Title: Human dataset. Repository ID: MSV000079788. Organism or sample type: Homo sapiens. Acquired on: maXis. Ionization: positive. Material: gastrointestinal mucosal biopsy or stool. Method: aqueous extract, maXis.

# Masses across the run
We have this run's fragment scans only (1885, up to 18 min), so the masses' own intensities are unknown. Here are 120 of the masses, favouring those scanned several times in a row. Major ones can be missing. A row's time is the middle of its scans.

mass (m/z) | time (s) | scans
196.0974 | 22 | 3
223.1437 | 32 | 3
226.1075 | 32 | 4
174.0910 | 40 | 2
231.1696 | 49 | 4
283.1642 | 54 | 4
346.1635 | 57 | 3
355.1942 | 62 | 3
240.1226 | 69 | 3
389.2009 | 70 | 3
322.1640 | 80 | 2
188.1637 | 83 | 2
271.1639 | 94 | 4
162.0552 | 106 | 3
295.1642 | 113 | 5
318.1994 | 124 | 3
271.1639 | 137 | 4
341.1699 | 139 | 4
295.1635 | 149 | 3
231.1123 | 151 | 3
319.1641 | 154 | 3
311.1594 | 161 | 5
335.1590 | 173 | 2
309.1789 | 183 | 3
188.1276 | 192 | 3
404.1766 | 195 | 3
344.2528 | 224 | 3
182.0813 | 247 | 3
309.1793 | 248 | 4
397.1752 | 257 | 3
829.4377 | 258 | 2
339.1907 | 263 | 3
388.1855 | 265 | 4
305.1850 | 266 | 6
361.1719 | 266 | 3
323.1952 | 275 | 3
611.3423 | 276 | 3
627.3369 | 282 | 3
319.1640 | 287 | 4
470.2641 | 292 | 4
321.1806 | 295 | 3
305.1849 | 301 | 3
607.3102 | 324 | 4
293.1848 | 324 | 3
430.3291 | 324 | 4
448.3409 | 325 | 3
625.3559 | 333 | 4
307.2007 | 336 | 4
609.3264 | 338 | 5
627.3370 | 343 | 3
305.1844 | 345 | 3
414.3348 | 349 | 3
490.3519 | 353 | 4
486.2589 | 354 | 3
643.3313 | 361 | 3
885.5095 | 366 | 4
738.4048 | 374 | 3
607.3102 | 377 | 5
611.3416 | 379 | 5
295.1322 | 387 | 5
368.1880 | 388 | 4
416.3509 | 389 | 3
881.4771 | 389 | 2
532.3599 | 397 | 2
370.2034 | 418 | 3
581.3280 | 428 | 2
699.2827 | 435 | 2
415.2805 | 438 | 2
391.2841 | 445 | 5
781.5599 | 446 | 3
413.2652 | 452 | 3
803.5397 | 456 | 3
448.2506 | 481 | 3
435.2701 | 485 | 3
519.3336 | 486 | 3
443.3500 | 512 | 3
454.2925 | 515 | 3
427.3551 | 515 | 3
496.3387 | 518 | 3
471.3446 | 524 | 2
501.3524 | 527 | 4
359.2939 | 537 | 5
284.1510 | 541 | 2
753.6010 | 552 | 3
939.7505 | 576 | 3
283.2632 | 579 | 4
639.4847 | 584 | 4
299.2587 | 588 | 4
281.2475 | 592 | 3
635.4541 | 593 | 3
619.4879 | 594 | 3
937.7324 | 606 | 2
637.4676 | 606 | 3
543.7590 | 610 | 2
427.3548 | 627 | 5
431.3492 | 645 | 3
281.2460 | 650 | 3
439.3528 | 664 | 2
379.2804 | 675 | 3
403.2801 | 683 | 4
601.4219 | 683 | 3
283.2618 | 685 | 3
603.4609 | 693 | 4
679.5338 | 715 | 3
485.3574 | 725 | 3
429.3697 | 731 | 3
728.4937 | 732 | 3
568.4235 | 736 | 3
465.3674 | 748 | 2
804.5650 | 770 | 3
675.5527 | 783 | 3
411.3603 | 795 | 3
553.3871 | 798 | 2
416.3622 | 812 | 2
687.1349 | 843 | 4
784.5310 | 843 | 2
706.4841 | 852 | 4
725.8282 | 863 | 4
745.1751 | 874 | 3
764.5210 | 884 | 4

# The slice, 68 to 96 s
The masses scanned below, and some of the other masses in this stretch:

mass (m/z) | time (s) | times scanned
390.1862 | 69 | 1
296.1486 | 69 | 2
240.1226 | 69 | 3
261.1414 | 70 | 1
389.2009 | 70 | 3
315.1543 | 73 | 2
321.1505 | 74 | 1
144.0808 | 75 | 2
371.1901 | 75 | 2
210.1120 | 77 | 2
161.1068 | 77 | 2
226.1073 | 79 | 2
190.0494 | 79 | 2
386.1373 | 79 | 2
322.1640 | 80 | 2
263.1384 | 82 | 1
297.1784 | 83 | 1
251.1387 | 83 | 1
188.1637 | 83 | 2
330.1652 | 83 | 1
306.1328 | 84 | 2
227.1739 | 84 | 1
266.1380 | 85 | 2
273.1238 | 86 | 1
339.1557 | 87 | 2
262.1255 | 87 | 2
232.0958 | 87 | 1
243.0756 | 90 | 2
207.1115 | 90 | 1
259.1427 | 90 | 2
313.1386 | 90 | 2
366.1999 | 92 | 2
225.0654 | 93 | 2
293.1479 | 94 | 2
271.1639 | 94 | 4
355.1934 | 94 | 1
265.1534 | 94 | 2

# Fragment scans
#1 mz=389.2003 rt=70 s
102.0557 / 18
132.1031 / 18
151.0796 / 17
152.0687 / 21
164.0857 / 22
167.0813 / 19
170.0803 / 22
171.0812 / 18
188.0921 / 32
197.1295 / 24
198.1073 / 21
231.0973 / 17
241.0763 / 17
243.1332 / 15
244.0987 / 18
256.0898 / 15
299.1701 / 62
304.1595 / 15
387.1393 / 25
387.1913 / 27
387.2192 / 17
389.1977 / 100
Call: By mass alone: 102.0557 C4H8NO2+.

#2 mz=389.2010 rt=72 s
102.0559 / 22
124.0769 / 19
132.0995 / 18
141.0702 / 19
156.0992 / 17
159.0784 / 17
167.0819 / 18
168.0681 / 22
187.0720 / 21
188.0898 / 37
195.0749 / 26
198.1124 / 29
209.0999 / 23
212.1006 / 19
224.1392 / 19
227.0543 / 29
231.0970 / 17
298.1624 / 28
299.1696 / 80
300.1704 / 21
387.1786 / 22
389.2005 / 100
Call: By mass alone: 141.0702 C11H9+, 102.0559 C4H8NO2+.

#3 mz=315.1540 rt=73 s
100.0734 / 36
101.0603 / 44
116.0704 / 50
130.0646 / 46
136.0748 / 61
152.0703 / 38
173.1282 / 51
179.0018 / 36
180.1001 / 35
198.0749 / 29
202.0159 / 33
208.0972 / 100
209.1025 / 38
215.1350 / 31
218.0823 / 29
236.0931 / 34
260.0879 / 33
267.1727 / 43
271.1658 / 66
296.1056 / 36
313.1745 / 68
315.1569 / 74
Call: Ion formula probably C14H23N2O6+.
Peak assignments:
  m/z 101.0603 C5H9O2+
  m/z 116.0704 C5H10NO2+
  m/z 130.0646 C9H8N+
  m/z 136.0748 C8H10NO+
  m/z 152.0703 C8H10NO2+
  m/z 173.1282 C8H17N2O2+
  m/z 198.0749 C9H12NO4+
  m/z 208.0972 C11H14NO3+
  m/z 218.0823 C12H12NO3+
  m/z 236.0931 C12H14NO4+
  m/z 271.1658 C13H23N2O4+
  m/z 315.1569 C14H23N2O6+ precursor

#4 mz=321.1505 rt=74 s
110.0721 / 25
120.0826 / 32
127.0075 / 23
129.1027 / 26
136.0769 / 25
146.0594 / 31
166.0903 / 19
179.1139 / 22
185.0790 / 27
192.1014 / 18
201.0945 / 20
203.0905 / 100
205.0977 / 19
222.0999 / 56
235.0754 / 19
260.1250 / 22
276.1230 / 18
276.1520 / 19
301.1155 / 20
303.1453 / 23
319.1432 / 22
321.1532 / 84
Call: By mass alone: 129.1027 C6H13N2O+.

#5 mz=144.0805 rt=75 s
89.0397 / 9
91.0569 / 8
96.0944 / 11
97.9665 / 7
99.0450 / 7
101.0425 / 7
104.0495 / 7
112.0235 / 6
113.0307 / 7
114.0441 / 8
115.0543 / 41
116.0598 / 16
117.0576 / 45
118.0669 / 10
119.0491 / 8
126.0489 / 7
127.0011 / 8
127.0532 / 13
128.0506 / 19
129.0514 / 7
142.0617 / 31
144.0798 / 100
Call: Composition C10H10N+; not identified further. A better scan would help confirm this.

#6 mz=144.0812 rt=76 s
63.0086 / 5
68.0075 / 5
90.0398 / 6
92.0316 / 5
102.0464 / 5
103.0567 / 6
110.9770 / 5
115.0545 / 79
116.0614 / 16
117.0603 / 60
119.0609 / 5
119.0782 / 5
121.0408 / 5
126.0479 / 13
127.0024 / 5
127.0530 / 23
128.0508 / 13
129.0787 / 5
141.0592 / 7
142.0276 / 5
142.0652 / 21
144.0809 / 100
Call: Ion formula probably C10H10N+. A better scan would help confirm this.

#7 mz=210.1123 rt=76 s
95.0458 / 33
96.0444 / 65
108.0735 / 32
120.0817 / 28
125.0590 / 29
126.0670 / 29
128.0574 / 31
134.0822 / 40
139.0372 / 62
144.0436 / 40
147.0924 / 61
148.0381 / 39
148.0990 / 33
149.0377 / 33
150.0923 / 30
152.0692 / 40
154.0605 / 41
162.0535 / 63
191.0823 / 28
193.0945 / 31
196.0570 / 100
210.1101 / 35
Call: Ion C11H16NO3+, likely [M+H]+ of C11H15NO3; structure open. Some main peaks are unassigned, so the spectrum may be mixed.

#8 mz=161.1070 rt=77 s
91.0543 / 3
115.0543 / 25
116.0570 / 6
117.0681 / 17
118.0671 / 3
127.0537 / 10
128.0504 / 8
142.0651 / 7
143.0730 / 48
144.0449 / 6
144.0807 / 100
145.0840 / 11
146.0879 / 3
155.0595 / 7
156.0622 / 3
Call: [M+H]+ of C10H12N2, probably Tryptamine, NCCc1c[nH]c2ccccc12. Likely class: Indoles and derivatives.
Candidates for C10H12N2 [M+H]+, with the chance of each:
  Tryptamine, NCCc1c[nH]c2ccccc12 0.83
  other 0.17
Peak assignments:
  m/z 115.0543 C9H7+
  m/z 143.0730 C10H9N+•
  m/z 144.0807 C10H10N+

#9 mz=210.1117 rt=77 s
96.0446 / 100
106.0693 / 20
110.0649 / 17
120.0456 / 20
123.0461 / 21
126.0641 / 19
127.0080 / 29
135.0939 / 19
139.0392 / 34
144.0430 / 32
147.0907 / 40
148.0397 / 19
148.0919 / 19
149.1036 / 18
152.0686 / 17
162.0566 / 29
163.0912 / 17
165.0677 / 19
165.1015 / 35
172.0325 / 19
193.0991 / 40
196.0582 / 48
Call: Ion C11H16NO3+, likely [M+H]+ of C11H15NO3; structure open. Some main peaks are unassigned, so the spectrum may be mixed.

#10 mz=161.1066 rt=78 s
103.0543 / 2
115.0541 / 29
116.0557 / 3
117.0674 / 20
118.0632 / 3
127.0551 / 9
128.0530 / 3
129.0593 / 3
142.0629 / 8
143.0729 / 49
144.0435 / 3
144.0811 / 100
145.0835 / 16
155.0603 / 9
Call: [M+H]+ of C10H12N2, probably Tryptamine, NCCc1c[nH]c2ccccc12. Likely class: Indoles and derivatives.
Candidates for C10H12N2 [M+H]+, with the chance of each:
  Tryptamine, NCCc1c[nH]c2ccccc12 0.83
  other 0.17
Peak assignments:
  m/z 115.0541 C9H7+
  m/z 143.0729 C10H9N+•
  m/z 144.0811 C10H10N+

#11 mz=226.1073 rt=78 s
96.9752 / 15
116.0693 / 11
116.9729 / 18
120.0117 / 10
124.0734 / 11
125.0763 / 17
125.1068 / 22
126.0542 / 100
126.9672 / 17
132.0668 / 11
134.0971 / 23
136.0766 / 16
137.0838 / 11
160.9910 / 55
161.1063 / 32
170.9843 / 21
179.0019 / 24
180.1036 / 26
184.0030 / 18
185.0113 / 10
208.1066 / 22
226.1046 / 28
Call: Ion formula probably C11H16NO4+. A better scan would help confirm this. Some main peaks are unassigned, so the spectrum may be mixed.

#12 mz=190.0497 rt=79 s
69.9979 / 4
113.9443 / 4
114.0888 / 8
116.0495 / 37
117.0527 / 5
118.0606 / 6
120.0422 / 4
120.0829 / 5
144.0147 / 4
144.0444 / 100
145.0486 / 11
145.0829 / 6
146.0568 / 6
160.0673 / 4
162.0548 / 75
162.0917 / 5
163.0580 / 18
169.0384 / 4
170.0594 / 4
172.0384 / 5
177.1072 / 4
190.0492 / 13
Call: Ion C10H8NO3+, likely [M+H]+ of C10H7NO3; structure open. A better scan would help confirm this.
Candidates for C10H7NO3 [M+H]+, with the chance of each:
  Kynurenic acid, O=C(O)c1cc(=O)c2ccccc2[nH]1 0.32
  8-hydroxy-2-quinolinecarboxylic acid, O=C(O)c1ccc2cccc(O)c2n1 0.04
  other 0.64
Peak assignments:
  m/z 116.0495 C8H6N+
  m/z 144.0444 C9H6NO+
  m/z 162.0548 C9H8NO2+
  m/z 172.0384 C10H6NO2+
  m/z 190.0492 C10H8NO3+ precursor

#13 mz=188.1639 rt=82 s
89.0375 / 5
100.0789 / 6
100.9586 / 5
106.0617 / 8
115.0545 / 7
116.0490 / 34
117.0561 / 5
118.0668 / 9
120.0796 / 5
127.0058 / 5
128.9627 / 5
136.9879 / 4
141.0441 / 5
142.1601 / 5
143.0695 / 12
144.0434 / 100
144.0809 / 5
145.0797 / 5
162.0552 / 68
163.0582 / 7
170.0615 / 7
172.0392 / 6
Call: Ion formula probably C10H22NO2+. Some main peaks are unassigned, so the spectrum may be mixed.

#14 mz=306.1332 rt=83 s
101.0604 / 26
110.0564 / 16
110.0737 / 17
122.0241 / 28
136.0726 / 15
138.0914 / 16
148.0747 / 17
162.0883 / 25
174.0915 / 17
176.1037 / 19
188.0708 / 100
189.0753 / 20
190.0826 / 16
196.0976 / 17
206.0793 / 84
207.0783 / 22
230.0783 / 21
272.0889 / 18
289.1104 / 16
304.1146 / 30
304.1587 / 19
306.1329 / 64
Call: Ion formula probably C16H20NO5+.

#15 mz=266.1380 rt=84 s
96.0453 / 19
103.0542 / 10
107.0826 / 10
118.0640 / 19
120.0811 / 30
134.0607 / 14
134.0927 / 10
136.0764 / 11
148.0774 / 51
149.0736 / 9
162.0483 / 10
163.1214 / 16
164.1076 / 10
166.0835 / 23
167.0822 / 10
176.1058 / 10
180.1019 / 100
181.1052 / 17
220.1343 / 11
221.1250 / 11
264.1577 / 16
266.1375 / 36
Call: Composition C14H20NO4+; not identified further. A better scan would help confirm this.
Peak assignments:
  m/z 96.0453 C5H6NO+
  m/z 103.0542 C8H7+
  m/z 120.0811 C8H10N+
  m/z 134.0607 C8H8NO+
  m/z 136.0764 C8H10NO+
  m/z 164.1076 C10H14NO+
  m/z 180.1019 C10H14NO2+
  m/z 220.1343 C13H18NO2+
  m/z 266.1375 C14H20NO4+ precursor

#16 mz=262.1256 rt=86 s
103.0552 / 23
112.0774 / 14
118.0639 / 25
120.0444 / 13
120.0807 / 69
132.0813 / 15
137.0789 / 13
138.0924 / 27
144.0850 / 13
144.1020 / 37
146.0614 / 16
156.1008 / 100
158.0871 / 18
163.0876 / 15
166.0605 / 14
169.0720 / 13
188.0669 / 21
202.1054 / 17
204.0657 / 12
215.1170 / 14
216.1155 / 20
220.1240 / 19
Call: Ion formula probably C11H20NO6+. This spectrum alone may not be enough to confirm it.

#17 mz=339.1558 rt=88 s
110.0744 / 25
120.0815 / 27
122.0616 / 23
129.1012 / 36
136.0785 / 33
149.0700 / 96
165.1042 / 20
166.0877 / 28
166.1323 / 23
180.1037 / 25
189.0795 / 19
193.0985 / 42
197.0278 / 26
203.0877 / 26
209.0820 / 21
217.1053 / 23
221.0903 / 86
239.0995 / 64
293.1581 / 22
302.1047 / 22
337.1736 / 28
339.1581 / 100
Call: Neutral losses: C6H10O4 to 193.0985, C8H13NO5 to 136.0785. By mass alone: 120.0815 C8H10N+. Commonly read as 120.0815 (phenylalanine immonium), though other structures fit.

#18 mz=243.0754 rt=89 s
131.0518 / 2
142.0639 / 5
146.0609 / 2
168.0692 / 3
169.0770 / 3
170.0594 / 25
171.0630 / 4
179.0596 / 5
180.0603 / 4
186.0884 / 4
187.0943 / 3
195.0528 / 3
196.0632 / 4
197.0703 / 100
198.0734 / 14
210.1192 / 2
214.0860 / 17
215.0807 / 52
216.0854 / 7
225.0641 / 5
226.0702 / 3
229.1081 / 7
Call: Neutral losses: CO to 215.0807, CH2O2 to 197.0703. Tentative formulas, best first: C13H11N2O3+, score 0.96. The first would be C13H10N2O3 as [M+H]+. Under C13H11N2O3+: fragment formulas: 215.0807 C12H11N2O2+, 197.0703 C12H9N2O+, 179.0596 C12H7N2+, 170.0594 C11H8NO+.

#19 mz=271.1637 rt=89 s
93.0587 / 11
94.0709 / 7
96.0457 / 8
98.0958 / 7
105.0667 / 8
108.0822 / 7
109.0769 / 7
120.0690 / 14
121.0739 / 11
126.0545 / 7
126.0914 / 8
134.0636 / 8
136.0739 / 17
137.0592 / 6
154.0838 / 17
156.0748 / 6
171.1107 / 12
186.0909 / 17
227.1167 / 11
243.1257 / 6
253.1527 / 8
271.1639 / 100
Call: Ion formula probably C13H23N2O4+. A better scan would help confirm this.

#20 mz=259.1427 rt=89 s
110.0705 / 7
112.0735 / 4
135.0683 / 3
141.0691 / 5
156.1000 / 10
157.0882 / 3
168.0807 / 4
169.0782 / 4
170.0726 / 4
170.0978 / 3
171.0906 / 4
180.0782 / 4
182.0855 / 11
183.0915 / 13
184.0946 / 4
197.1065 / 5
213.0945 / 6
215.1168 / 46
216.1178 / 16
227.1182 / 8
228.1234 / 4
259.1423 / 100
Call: Ion formula probably C15H19N2O2+.
Peak assignments:
  m/z 141.0691 C11H9+
  m/z 168.0807 C12H10N+
  m/z 171.0906 C11H11N2+
  m/z 183.0915 C12H11N2+
  m/z 197.1065 C13H13N2+
  m/z 215.1168 C13H15N2O+
  m/z 227.1182 C14H15N2O+
  m/z 259.1423 C15H19N2O2+ precursor

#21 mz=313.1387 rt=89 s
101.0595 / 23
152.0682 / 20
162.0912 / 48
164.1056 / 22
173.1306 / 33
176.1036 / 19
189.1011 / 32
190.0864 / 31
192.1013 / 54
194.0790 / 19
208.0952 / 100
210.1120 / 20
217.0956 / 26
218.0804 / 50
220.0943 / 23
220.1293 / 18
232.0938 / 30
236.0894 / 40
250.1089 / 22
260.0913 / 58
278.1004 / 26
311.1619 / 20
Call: Ion formula probably C14H21N2O6+.
Peak assignments:
  m/z 101.0595 C5H9O2+
  m/z 162.0912 C10H12NO+
  m/z 189.1011 C11H13N2O+
  m/z 190.0864 C11H12NO2+
  m/z 192.1013 C11H14NO2+
  m/z 210.1120 C11H16NO3+
  m/z 218.0804 C12H12NO3+
  m/z 250.1089 C13H16NO4+
  m/z 260.0913 C14H14NO4+

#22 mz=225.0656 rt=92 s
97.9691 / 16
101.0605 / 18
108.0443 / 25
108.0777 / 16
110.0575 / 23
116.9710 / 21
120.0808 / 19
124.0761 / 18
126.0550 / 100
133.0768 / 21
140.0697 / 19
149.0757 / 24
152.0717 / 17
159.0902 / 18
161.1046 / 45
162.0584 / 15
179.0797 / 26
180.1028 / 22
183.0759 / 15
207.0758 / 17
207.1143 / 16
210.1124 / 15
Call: Ion formula probably C13H9N2O2+. This ion alone may not settle the call. Some main peaks are unassigned, so the spectrum may be mixed.

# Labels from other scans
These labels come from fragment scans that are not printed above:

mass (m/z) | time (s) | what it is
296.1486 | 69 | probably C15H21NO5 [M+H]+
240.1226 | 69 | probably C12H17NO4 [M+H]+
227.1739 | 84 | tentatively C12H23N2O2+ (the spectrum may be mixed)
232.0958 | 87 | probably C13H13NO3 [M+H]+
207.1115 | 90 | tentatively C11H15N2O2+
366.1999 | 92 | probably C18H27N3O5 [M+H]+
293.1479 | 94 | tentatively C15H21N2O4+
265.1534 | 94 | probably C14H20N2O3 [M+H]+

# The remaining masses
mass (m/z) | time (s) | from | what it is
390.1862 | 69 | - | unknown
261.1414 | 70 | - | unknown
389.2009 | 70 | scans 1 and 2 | unknown
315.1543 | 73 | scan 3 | tentatively C14H23N2O6+
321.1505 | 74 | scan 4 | unknown
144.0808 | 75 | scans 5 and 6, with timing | probably [M+H-NH3]+ of the molecule that gives 161.1068 (likely Tryptamine)
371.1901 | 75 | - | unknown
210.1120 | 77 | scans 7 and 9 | probably C11H15NO3 [M+H]+ (the spectrum may be mixed)
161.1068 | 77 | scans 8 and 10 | likely Tryptamine, C10H12N2 [M+H]+
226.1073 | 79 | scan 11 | tentatively C11H16NO4+ (the spectrum may be mixed)
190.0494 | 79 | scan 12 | probably C10H7NO3 [M+H]+
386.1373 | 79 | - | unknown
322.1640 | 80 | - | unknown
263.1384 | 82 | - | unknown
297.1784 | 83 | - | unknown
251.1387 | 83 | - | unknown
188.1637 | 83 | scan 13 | tentatively C10H22NO2+ (the spectrum may be mixed)
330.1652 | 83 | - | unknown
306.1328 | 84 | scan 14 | tentatively C16H20NO5+
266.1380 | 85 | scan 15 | probably C14H20NO4+
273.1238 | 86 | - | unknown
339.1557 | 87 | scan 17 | unknown
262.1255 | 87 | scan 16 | tentatively C11H20NO6+
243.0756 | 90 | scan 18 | unknown
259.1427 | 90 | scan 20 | tentatively C15H19N2O2+
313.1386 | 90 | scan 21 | tentatively C14H21N2O6+
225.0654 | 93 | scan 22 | tentatively C13H9N2O2+ (the spectrum may be mixed)
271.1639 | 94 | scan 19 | tentatively C13H23N2O4+
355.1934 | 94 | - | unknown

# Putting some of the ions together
- At 77 s, 2 masses probably come from one molecule, likely Tryptamine (C10H12N2): 161.1068 [M+H]+ and 144.0808 [M+H-NH3]+.